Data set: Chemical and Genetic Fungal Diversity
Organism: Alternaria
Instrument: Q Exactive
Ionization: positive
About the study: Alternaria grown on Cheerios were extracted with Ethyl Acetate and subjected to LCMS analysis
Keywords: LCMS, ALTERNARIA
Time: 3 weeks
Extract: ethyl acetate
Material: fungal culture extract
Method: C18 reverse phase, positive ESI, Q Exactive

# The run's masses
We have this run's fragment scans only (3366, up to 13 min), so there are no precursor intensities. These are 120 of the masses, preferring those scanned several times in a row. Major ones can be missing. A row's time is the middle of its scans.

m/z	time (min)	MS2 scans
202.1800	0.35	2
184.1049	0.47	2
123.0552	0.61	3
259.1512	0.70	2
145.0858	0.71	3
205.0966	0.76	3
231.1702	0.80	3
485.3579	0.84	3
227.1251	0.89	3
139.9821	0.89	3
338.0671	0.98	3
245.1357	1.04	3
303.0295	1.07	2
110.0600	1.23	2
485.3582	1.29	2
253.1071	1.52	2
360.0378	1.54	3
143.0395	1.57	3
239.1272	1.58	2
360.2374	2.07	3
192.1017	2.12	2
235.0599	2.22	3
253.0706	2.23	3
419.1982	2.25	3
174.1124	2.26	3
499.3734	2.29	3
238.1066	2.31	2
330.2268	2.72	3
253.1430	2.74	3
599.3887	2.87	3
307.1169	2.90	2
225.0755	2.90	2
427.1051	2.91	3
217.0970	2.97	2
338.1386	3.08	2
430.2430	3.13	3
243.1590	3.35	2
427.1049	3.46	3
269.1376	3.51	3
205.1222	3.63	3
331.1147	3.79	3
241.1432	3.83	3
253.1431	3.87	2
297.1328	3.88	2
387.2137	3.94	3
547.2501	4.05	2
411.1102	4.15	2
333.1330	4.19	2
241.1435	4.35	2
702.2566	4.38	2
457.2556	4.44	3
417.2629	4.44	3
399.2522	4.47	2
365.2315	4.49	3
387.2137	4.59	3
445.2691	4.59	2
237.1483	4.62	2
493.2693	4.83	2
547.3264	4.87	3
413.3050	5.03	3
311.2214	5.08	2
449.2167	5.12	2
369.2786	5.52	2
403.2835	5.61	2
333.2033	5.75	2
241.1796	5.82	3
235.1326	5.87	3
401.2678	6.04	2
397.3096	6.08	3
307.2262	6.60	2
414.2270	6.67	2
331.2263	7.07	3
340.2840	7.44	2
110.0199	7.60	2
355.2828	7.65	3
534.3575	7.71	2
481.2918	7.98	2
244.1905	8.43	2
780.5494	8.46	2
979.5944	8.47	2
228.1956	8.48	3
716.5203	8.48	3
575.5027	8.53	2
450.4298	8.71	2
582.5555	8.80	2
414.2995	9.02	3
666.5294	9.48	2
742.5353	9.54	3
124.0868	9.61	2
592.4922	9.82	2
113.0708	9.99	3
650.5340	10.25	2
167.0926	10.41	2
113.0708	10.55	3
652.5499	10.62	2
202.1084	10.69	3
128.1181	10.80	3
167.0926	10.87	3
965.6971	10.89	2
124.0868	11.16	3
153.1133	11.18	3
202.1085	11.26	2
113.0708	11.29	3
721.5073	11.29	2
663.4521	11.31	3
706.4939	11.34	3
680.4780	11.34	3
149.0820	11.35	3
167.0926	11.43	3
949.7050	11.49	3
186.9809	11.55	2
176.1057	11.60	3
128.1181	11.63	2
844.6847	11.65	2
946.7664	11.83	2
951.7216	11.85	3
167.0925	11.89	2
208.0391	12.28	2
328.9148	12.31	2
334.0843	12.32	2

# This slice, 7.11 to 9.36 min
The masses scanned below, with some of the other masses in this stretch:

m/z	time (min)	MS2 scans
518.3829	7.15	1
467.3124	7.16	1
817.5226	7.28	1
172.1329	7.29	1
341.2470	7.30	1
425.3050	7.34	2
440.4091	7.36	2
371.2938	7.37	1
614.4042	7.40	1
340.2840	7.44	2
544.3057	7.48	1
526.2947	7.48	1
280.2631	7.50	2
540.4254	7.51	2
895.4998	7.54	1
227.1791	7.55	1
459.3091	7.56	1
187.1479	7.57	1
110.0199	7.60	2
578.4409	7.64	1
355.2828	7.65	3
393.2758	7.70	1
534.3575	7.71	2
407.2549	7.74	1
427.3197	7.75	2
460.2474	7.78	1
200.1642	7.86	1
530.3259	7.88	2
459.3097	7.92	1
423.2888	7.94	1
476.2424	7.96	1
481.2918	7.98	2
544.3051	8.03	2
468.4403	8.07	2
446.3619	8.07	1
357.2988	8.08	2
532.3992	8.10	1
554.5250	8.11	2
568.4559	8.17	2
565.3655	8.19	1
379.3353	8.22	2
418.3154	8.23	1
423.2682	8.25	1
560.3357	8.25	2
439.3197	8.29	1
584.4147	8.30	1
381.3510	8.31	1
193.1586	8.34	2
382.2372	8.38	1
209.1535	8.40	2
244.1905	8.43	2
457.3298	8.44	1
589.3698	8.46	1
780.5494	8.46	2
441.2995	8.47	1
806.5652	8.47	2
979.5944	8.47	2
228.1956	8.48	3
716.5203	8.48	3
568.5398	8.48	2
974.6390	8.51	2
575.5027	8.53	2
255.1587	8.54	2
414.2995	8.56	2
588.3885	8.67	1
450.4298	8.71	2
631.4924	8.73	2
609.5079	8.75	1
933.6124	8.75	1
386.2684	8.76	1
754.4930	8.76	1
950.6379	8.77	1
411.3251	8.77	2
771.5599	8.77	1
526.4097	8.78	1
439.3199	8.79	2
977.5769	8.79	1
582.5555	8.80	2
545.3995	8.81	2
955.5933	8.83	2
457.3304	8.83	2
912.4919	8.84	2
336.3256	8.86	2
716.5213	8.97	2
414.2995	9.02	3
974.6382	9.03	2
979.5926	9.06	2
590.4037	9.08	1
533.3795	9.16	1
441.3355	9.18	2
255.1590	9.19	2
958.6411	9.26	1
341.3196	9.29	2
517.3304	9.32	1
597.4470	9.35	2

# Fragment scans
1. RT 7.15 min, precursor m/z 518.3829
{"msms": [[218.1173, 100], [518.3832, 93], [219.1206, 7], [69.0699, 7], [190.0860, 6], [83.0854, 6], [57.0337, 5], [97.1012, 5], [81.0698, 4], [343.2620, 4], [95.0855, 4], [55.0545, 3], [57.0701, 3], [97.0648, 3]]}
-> Ion formula probably C31H52NO5+.
Peaks: 518.3832 C31H52NO5+ precursor | 343.2620 C23H35O2+ | 218.1173 C13H16NO2+ | 190.0860 C11H12NO2+ | 97.1012 C7H13+ | 95.0855 C7H11+ | 83.0854 C6H11+ | 81.0698 C6H9+ | 69.0699 C5H9+ | 57.0337 C3H5O+

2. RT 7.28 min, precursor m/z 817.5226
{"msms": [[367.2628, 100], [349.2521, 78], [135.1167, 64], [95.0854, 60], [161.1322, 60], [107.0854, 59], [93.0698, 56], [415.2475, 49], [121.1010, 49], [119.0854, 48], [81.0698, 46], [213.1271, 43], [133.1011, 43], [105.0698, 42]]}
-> Fragments with one fitting formula: 161.1322 C12H17+, 135.1167 C10H15+, 133.1011 C10H13+, 119.0854 C9H11+, 107.0854 C8H11+, 105.0698 C8H9+, 95.0854 C7H11+, 93.0698 C7H9+, 81.0698 C6H9+. Formula: undetermined. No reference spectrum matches.

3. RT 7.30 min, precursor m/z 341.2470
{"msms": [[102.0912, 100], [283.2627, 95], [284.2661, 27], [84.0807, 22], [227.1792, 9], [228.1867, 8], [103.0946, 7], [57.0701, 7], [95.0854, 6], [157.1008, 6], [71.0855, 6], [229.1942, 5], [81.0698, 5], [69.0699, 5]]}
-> Fragments with one fitting formula: 157.1008 C12H13+, 102.0912 C5H12NO+, 95.0854 C7H11+, 84.0807 C5H10N+, 71.0855 C5H11+, 57.0701 C4H9+. Commonly read as 84.0807 (lysine or pipecolate immonium), though other structures fit. Formula: undetermined. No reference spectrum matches.

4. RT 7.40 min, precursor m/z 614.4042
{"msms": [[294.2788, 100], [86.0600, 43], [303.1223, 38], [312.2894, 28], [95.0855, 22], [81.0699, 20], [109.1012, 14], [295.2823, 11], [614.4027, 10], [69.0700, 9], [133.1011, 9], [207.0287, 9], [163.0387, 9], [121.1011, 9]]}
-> Ion formula probably C36H56NO7+.
Peaks: 614.4027 C36H56NO7+ precursor | 312.2894 C19H38NO2+ | 303.1223 C17H19O5+ | 294.2788 C19H36NO+ | 207.0287 C10H7O5+ | 163.0387 C9H7O3+ | 133.1011 C10H13+ | 109.1012 C8H13+ | 95.0855 C7H11+ | 86.0600 C4H8NO+ | 81.0699 C6H9+ | 69.0700 C5H9+

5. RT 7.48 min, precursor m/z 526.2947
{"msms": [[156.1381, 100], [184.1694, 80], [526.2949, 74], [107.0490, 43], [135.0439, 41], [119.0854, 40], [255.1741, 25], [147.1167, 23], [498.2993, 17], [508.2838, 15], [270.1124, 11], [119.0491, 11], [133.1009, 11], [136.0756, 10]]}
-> The ion is C34H40NO4+.
Peaks: 526.2949 C34H40NO4+ precursor | 508.2838 C34H38NO3+ | 498.2993 C33H40NO3+ | 270.1124 C16H16NO3+ | 255.1741 C18H23O+ | 184.1694 C11H22NO+ | 156.1381 C9H18NO+ | 147.1167 C11H15+ | 136.0756 C8H10NO+ | 135.0439 C8H7O2+ | 133.1009 C10H13+ | 119.0854 C9H11+ | 119.0491 C8H7O+ | 107.0490 C7H7O+

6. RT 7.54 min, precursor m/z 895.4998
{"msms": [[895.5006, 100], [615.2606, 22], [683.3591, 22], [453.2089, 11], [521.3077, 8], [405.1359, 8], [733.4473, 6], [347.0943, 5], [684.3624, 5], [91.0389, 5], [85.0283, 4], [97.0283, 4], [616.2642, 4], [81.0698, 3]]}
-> Ion formula probably C42H75N2O18+. This ion alone may not settle the call.
Peaks: 895.5006 C42H75N2O18+ precursor | 733.4473 C36H65N2O13+ | 683.3591 C30H55N2O15+ | 615.2606 C24H43N2O16+ | 521.3077 C24H45N2O10+ | 347.0943 C24H13NO2+• | 97.0283 C5H5O2+ | 91.0389 C3H7O3+ | 85.0283 C4H5O2+ | 81.0698 C6H9+

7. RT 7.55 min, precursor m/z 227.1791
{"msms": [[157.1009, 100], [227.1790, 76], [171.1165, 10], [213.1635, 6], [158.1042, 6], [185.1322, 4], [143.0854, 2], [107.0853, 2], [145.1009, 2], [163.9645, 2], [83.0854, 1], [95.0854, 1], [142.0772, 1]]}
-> The ion is C17H23+.
Peaks: 227.1790 C17H23+ precursor | 213.1635 C16H21+ | 171.1165 C13H15+ | 157.1009 C12H13+

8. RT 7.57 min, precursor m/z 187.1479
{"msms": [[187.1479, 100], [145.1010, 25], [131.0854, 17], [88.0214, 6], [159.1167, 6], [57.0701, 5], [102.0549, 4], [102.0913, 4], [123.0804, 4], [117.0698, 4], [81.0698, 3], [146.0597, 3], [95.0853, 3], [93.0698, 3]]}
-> The ion is C14H19+.
Peaks: 187.1479 C14H19+ precursor | 159.1167 C12H15+ | 145.1010 C11H13+ | 131.0854 C10H11+ | 117.0698 C9H9+ | 95.0853 C7H11+ | 93.0698 C7H9+ | 81.0698 C6H9+ | 57.0701 C4H9+

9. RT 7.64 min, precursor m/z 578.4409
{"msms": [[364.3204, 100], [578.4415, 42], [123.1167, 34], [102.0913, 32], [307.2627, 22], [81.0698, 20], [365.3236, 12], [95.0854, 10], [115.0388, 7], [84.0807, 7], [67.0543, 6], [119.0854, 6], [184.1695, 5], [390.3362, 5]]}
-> Ion formula probably C34H60NO6+.
Peaks: 578.4415 C34H60NO6+ precursor | 390.3362 C25H44NO2+ | 364.3204 C23H42NO2+ | 307.2627 C20H35O2+ | 184.1695 C11H22NO+ | 123.1167 C9H15+ | 119.0854 C9H11+ | 115.0388 C5H7O3+ | 102.0913 C5H12NO+ | 95.0854 C7H11+ | 84.0807 C5H10N+ | 81.0698 C6H9+ | 67.0543 C5H7+

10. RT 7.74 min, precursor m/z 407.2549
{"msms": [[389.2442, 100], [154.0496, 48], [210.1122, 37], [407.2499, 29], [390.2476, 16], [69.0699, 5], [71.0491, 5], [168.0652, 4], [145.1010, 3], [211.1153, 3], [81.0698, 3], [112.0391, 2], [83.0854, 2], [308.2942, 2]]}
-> The ion is C25H36NaO3+. This ion alone may not settle the call.

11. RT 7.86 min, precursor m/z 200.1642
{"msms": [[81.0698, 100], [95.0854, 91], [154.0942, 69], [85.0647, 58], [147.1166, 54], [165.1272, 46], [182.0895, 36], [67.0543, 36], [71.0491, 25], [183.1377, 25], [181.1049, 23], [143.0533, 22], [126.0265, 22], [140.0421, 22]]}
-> The ion is C11H22NO2+.
Peaks: 183.1377 C11H19O2+ | 165.1272 C11H17O+ | 147.1166 C11H15+ | 95.0854 C7H11+ | 85.0647 C5H9O+ | 81.0698 C6H9+ | 71.0491 C4H7O+ | 67.0543 C5H7+

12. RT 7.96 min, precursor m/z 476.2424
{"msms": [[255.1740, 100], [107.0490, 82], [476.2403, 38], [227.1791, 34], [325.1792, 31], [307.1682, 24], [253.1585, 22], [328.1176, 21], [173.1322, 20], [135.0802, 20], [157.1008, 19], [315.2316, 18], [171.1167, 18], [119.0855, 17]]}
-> The ion is C29H34NO5+.
Peaks: 476.2403 C29H34NO5+ precursor | 328.1176 C18H18NO5+ | 325.1792 C21H25O3+ | 307.1682 C21H23O2+ | 255.1740 C18H23O+ | 253.1585 C18H21O+ | 227.1791 C17H23+ | 173.1322 C13H17+ | 171.1167 C13H15+ | 157.1008 C12H13+ | 135.0802 C9H11O+ | 119.0855 C9H11+ | 107.0490 C7H7O+

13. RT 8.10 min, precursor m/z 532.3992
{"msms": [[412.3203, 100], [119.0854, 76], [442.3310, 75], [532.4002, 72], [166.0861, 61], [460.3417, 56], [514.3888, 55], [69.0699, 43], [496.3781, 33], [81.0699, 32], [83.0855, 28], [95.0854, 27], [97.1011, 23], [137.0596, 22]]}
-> Ion formula probably C32H54NO5+.
Peaks: 532.4002 C32H54NO5+ precursor | 514.3888 C32H52NO4+ | 496.3781 C32H50NO3+ | 460.3417 C28H46NO4+ | 442.3310 C28H44NO3+ | 412.3203 C27H42NO2+ | 166.0861 C9H12NO2+ | 137.0596 C8H9O2+ | 119.0854 C9H11+ | 97.1011 C7H13+ | 95.0854 C7H11+ | 83.0855 C6H11+ | 81.0699 C6H9+ | 69.0699 C5H9+

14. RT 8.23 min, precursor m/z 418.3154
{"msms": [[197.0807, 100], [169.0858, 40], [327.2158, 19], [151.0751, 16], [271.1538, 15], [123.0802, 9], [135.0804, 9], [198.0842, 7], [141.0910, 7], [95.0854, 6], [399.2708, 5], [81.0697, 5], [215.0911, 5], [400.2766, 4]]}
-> C22H44NO6+; most likely C22H40O6 as [M+NH4]+. No structure assigned.
Peaks: 215.0911 C10H15O5+ | 197.0807 C10H13O4+ | 169.0858 C9H13O3+ | 151.0751 C9H11O2+ | 141.0910 C8H13O2+ | 135.0804 C9H11O+ | 123.0802 C8H11O+ | 95.0854 C7H11+ | 81.0697 C6H9+

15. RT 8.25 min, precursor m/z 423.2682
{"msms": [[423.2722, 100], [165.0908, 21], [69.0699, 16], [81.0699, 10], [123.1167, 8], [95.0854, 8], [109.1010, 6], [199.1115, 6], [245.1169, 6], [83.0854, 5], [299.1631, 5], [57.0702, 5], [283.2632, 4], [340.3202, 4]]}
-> Fragments with one fitting formula: 123.1167 C9H15+, 109.1010 C8H13+, 95.0854 C7H11+, 83.0854 C6H11+, 81.0699 C6H9+, 69.0699 C5H9+, 57.0702 C4H9+. Formula: undetermined. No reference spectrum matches.

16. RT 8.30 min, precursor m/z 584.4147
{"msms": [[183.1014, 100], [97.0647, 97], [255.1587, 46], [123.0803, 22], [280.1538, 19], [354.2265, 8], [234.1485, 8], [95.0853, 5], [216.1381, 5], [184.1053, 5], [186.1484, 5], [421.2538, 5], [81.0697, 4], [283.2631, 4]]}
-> Ion formula probably C32H58NO8+.
Peaks: 354.2265 C19H32NO5+ | 280.1538 C15H22NO4+ | 255.1587 C14H23O4+ | 234.1485 C14H20NO2+ | 216.1381 C14H18NO+ | 186.1484 C10H20NO2+ | 183.1014 C10H15O3+ | 123.0803 C8H11O+ | 97.0647 C6H9O+ | 95.0853 C7H11+ | 81.0697 C6H9+

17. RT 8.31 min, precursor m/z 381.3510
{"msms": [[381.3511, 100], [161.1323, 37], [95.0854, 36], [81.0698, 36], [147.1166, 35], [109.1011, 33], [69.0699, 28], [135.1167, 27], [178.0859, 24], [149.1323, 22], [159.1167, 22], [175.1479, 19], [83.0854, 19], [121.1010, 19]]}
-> The ion is C28H45+. Class: Steroids and steroid derivatives.
Peaks: 381.3511 C28H45+ precursor | 175.1479 C13H19+ | 161.1323 C12H17+ | 159.1167 C12H15+ | 149.1323 C11H17+ | 147.1166 C11H15+ | 135.1167 C10H15+ | 109.1011 C8H13+ | 95.0854 C7H11+ | 83.0854 C6H11+ | 81.0698 C6H9+ | 69.0699 C5H9+

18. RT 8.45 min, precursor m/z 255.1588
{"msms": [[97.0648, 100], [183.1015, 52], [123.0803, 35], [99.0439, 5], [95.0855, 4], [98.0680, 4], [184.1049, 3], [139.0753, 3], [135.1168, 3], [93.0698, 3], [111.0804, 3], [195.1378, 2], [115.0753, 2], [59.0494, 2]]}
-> C14H23O4+; most likely C14H22O4 as [M+H]+. No structure assigned.
Peaks: 183.1015 C10H15O3+ | 123.0803 C8H11O+ | 99.0439 C5H7O2+ | 97.0648 C6H9O+

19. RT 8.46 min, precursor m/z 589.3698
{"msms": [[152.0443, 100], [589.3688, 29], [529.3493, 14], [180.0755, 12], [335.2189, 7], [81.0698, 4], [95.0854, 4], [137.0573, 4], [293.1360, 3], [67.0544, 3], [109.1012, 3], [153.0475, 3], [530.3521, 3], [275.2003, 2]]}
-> Mass differences fit C2H4O2 to 529.3493. Candidate ion formulas, none certain: C32H54NaO8+ 0.34. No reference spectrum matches.

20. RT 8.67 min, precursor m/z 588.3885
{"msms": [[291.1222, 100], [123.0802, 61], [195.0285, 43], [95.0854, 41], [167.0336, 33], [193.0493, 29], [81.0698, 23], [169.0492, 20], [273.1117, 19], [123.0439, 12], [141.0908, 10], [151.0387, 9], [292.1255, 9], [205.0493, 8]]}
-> C34H54NO7+; most likely C34H50O7 as [M+NH4]+. No structure assigned.
Peaks: 291.1222 C16H19O5+ | 273.1117 C16H17O4+ | 205.0493 C11H9O4+ | 195.0285 C9H7O5+ | 193.0493 C10H9O4+ | 169.0492 C8H9O4+ | 167.0336 C8H7O4+ | 151.0387 C8H7O3+ | 141.0908 C8H13O2+ | 123.0802 C8H11O+ | 123.0439 C7H7O2+ | 95.0854 C7H11+ | 81.0698 C6H9+

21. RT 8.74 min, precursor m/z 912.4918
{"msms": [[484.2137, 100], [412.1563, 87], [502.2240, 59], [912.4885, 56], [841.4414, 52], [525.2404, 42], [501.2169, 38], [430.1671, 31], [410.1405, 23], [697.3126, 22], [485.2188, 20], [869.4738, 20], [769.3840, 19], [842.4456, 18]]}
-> Formula: undetermined. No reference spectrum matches.

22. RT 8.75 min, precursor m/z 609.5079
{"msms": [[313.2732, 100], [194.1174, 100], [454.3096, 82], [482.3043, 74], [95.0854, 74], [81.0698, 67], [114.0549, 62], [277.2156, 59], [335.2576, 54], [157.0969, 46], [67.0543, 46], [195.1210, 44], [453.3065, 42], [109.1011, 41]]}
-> C37H69O6+; most likely C37H68O6 as [M+H]+. No structure assigned.
Peaks: 335.2576 C21H35O3+ | 313.2732 C19H37O3+ | 277.2156 C18H29O2+ | 109.1011 C8H13+ | 95.0854 C7H11+ | 81.0698 C6H9+ | 67.0543 C5H7+

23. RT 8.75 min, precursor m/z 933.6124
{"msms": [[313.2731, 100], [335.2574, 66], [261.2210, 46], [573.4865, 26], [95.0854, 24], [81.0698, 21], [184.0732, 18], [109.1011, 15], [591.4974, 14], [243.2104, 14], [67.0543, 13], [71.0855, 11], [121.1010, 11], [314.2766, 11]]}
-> Fragments with one fitting formula: 109.1011 C8H13+, 95.0854 C7H11+, 81.0698 C6H9+, 71.0855 C5H11+, 67.0543 C5H7+. Formula: undetermined. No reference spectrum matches.

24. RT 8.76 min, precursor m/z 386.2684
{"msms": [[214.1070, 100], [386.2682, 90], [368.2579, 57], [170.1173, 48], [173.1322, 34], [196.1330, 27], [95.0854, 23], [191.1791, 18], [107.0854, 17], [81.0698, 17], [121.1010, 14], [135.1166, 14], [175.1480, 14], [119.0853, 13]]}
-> C24H36NO3+; most likely C24H35NO3 as [M+H]+. No structure assigned.
Peaks: 386.2682 C24H36NO3+ precursor | 368.2579 C24H34NO2+ | 196.1330 C11H18NO2+ | 191.1791 C14H23+ | 175.1480 C13H19+ | 173.1322 C13H17+ | 170.1173 C9H16NO2+ | 135.1166 C10H15+ | 119.0853 C9H11+ | 107.0854 C8H11+ | 95.0854 C7H11+ | 81.0698 C6H9+

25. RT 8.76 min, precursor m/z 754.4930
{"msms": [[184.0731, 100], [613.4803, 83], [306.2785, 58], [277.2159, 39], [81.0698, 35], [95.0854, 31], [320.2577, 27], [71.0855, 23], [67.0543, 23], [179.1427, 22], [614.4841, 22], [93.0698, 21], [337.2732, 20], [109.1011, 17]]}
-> Fragments with one fitting formula: 109.1011 C8H13+, 95.0854 C7H11+, 93.0698 C7H9+, 81.0698 C6H9+, 71.0855 C5H11+, 67.0543 C5H7+. Formula: undetermined. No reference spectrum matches.

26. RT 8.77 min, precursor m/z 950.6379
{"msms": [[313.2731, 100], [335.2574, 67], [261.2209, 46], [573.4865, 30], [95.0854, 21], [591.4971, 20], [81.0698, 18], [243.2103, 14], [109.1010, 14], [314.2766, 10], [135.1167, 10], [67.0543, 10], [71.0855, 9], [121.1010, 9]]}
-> Fragments with one fitting formula: 135.1167 C10H15+, 109.1010 C8H13+, 95.0854 C7H11+, 81.0698 C6H9+, 71.0855 C5H11+, 67.0543 C5H7+. Formula: undetermined. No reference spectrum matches.

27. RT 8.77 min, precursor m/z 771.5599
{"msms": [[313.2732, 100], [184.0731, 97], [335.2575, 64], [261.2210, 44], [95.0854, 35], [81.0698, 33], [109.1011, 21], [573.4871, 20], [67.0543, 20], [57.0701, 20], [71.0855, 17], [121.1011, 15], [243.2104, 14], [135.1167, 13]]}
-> Fragments with one fitting formula: 135.1167 C10H15+, 109.1011 C8H13+, 95.0854 C7H11+, 81.0698 C6H9+, 71.0855 C5H11+, 67.0543 C5H7+, 57.0701 C4H9+. Formula: undetermined. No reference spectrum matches.

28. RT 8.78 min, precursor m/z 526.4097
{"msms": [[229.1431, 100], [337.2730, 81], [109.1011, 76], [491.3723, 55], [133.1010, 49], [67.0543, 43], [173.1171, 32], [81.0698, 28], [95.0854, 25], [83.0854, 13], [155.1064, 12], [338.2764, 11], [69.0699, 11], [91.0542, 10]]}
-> C30H56NO6+; most likely C30H52O6 as [M+NH4]+. No structure assigned. Class: Glycerolipids.
Peaks: 491.3723 C30H51O5+ | 337.2730 C21H37O3+ | 229.1431 C12H21O4+ | 173.1171 C9H17O3+ | 155.1064 C9H15O2+ | 133.1010 C10H13+ | 109.1011 C8H13+ | 95.0854 C7H11+ | 91.0542 C7H7+ | 83.0854 C6H11+ | 81.0698 C6H9+ | 69.0699 C5H9+ | 67.0543 C5H7+

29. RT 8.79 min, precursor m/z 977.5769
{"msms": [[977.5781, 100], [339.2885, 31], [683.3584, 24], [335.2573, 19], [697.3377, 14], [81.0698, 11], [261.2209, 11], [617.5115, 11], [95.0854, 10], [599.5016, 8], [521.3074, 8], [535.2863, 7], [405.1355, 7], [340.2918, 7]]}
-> Fragments with one fitting formula: 95.0854 C7H11+, 81.0698 C6H9+. Formula: undetermined. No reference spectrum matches.

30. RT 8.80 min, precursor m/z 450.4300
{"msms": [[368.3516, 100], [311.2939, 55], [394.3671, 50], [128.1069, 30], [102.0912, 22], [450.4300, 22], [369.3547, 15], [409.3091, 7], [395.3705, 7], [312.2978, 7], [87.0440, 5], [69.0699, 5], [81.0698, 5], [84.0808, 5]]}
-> Ion formula probably C29H56NO2+. A better scan would help confirm this.
Peaks: 450.4300 C29H56NO2+ precursor | 394.3671 C25H48NO2+ | 368.3516 C23H46NO2+ | 311.2939 C20H39O2+ | 128.1069 C7H14NO+ | 102.0912 C5H12NO+ | 87.0440 C4H7O2+ | 84.0808 C5H10N+ | 81.0698 C6H9+ | 69.0699 C5H9+

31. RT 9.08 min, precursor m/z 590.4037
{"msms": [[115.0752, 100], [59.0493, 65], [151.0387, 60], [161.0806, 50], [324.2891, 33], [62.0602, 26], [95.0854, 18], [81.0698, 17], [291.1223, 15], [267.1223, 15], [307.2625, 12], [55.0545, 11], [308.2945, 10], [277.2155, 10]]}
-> Ion formula probably C34H56NO7+.
Peaks: 324.2891 C20H38NO2+ | 308.2945 C20H38NO+ | 307.2625 C20H35O2+ | 291.1223 C16H19O5+ | 277.2155 C18H29O2+ | 267.1223 C14H19O5+ | 161.0806 C7H13O4+ | 151.0387 C8H7O3+ | 115.0752 C6H11O2+ | 95.0854 C7H11+ | 81.0698 C6H9+ | 62.0602 C2H8NO+ | 59.0493 C3H7O+ | 55.0545 C4H7+

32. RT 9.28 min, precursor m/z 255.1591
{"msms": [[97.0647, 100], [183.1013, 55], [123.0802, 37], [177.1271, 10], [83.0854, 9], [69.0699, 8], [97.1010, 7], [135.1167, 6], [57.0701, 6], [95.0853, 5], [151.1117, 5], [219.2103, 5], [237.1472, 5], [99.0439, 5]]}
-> C14H23O4+; most likely C14H22O4 as [M+H]+. No structure assigned.
Peaks: 183.1013 C10H15O3+ | 177.1271 C12H17O+ | 151.1117 C10H15O+ | 135.1167 C10H15+ | 123.0802 C8H11O+ | 99.0439 C5H7O2+ | 97.1010 C7H13+ | 97.0647 C6H9O+ | 95.0853 C7H11+ | 83.0854 C6H11+ | 69.0699 C5H9+ | 57.0701 C4H9+

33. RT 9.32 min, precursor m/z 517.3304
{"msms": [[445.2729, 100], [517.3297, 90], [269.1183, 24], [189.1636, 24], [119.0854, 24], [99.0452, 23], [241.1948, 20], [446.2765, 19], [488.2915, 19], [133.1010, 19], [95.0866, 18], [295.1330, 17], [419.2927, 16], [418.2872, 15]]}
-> Candidate ion formulas, none certain: C34H45O4+ 0.51. Assuming C34H45O4+: assigned ions: 445.2729 C30H37O3+, 419.2927 C29H39O2+, 295.1330 C19H19O3+, 241.1948 C18H25+, 189.1636 C14H21+, 133.1010 C10H13+, 119.0854 C9H11+. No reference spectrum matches.

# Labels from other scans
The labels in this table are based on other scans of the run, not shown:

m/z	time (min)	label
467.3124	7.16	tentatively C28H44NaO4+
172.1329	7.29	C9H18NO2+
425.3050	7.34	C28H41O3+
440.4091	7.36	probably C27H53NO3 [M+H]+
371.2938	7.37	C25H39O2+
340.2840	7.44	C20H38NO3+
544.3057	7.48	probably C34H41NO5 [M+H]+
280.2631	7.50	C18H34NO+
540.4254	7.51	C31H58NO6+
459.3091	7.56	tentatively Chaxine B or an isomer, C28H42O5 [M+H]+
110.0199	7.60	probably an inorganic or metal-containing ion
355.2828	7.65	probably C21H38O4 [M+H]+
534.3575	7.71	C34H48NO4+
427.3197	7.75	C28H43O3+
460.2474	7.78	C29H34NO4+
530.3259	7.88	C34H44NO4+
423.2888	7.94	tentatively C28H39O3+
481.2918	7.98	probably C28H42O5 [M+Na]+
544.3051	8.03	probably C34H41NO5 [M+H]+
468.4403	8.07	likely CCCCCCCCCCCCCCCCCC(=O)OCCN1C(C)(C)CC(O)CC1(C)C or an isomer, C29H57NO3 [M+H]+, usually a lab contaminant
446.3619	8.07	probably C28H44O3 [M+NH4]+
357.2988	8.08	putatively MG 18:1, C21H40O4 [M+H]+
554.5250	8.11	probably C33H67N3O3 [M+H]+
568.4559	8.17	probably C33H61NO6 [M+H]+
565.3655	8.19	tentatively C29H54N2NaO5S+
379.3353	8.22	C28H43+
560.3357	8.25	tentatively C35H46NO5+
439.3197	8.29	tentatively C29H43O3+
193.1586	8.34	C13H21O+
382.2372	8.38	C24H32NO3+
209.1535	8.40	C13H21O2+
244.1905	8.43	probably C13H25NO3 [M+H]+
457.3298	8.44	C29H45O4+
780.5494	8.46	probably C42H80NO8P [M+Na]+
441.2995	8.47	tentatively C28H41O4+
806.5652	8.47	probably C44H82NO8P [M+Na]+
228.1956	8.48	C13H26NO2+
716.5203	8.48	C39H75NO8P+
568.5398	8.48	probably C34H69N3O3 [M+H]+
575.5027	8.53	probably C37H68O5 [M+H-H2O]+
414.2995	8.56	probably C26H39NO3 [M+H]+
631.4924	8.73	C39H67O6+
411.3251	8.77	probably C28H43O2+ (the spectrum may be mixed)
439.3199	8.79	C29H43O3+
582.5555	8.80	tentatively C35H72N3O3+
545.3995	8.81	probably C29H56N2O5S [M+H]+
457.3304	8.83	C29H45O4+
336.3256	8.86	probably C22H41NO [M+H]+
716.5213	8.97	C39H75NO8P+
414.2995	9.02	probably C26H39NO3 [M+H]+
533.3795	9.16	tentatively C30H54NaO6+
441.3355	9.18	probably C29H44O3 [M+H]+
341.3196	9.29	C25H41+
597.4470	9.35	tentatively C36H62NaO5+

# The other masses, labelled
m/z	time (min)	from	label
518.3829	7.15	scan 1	tentatively C31H52NO5+
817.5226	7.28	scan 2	unknown
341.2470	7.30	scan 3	unknown
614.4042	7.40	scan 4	tentatively C36H56NO7+
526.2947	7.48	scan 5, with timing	probably [M+H-H2O]+ of the molecule that gives 544.3057 (C34H41NO5)
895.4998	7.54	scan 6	tentatively C42H75N2O18+
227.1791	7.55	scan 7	C17H23+
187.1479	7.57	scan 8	C14H19+
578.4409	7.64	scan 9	tentatively C34H60NO6+
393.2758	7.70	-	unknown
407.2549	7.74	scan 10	probably C25H36NaO3+
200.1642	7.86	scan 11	C11H22NO2+
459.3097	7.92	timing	probably [M+H]+ of the molecule that gives 481.2918 (C28H42O5)
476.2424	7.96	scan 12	C29H34NO5+
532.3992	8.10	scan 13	tentatively C32H54NO5+
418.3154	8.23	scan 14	probably C22H40O6 [M+NH4]+
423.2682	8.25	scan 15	unknown
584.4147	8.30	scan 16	tentatively C32H58NO8+
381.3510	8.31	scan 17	C28H45+
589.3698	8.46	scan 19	unknown
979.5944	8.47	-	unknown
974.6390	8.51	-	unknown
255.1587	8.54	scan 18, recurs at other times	probably C14H22O4 [M+H]+ (perhaps background, or a peak's tail)
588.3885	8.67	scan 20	probably C34H50O7 [M+NH4]+
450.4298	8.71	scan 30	tentatively C29H56NO2+
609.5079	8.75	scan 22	probably C37H68O6 [M+H]+
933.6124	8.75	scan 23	unknown
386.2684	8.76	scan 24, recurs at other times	probably C24H35NO3 [M+H]+ (perhaps background, or a peak's tail)
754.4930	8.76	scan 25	unknown
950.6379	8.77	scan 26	unknown
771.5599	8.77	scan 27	unknown
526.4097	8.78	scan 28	probably C30H52O6 [M+NH4]+
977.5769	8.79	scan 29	unknown
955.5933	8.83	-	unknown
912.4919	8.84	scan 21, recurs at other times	unknown (perhaps background, or a peak's tail)
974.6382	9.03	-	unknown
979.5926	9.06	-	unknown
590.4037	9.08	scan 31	tentatively C34H56NO7+
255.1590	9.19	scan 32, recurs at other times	probably C14H22O4 [M+H]+ (perhaps background, or a peak's tail)
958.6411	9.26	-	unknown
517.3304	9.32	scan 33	unknown

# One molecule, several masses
- At 7.48 min, 2 masses probably come from one molecule, C34H41NO5: 544.3057 [M+H]+ and 526.2947 [M+H-H2O]+.
- At 7.98 min, 2 masses probably come from one molecule, C28H42O5: 481.2918 [M+Na]+ and 459.3097 [M+H]+.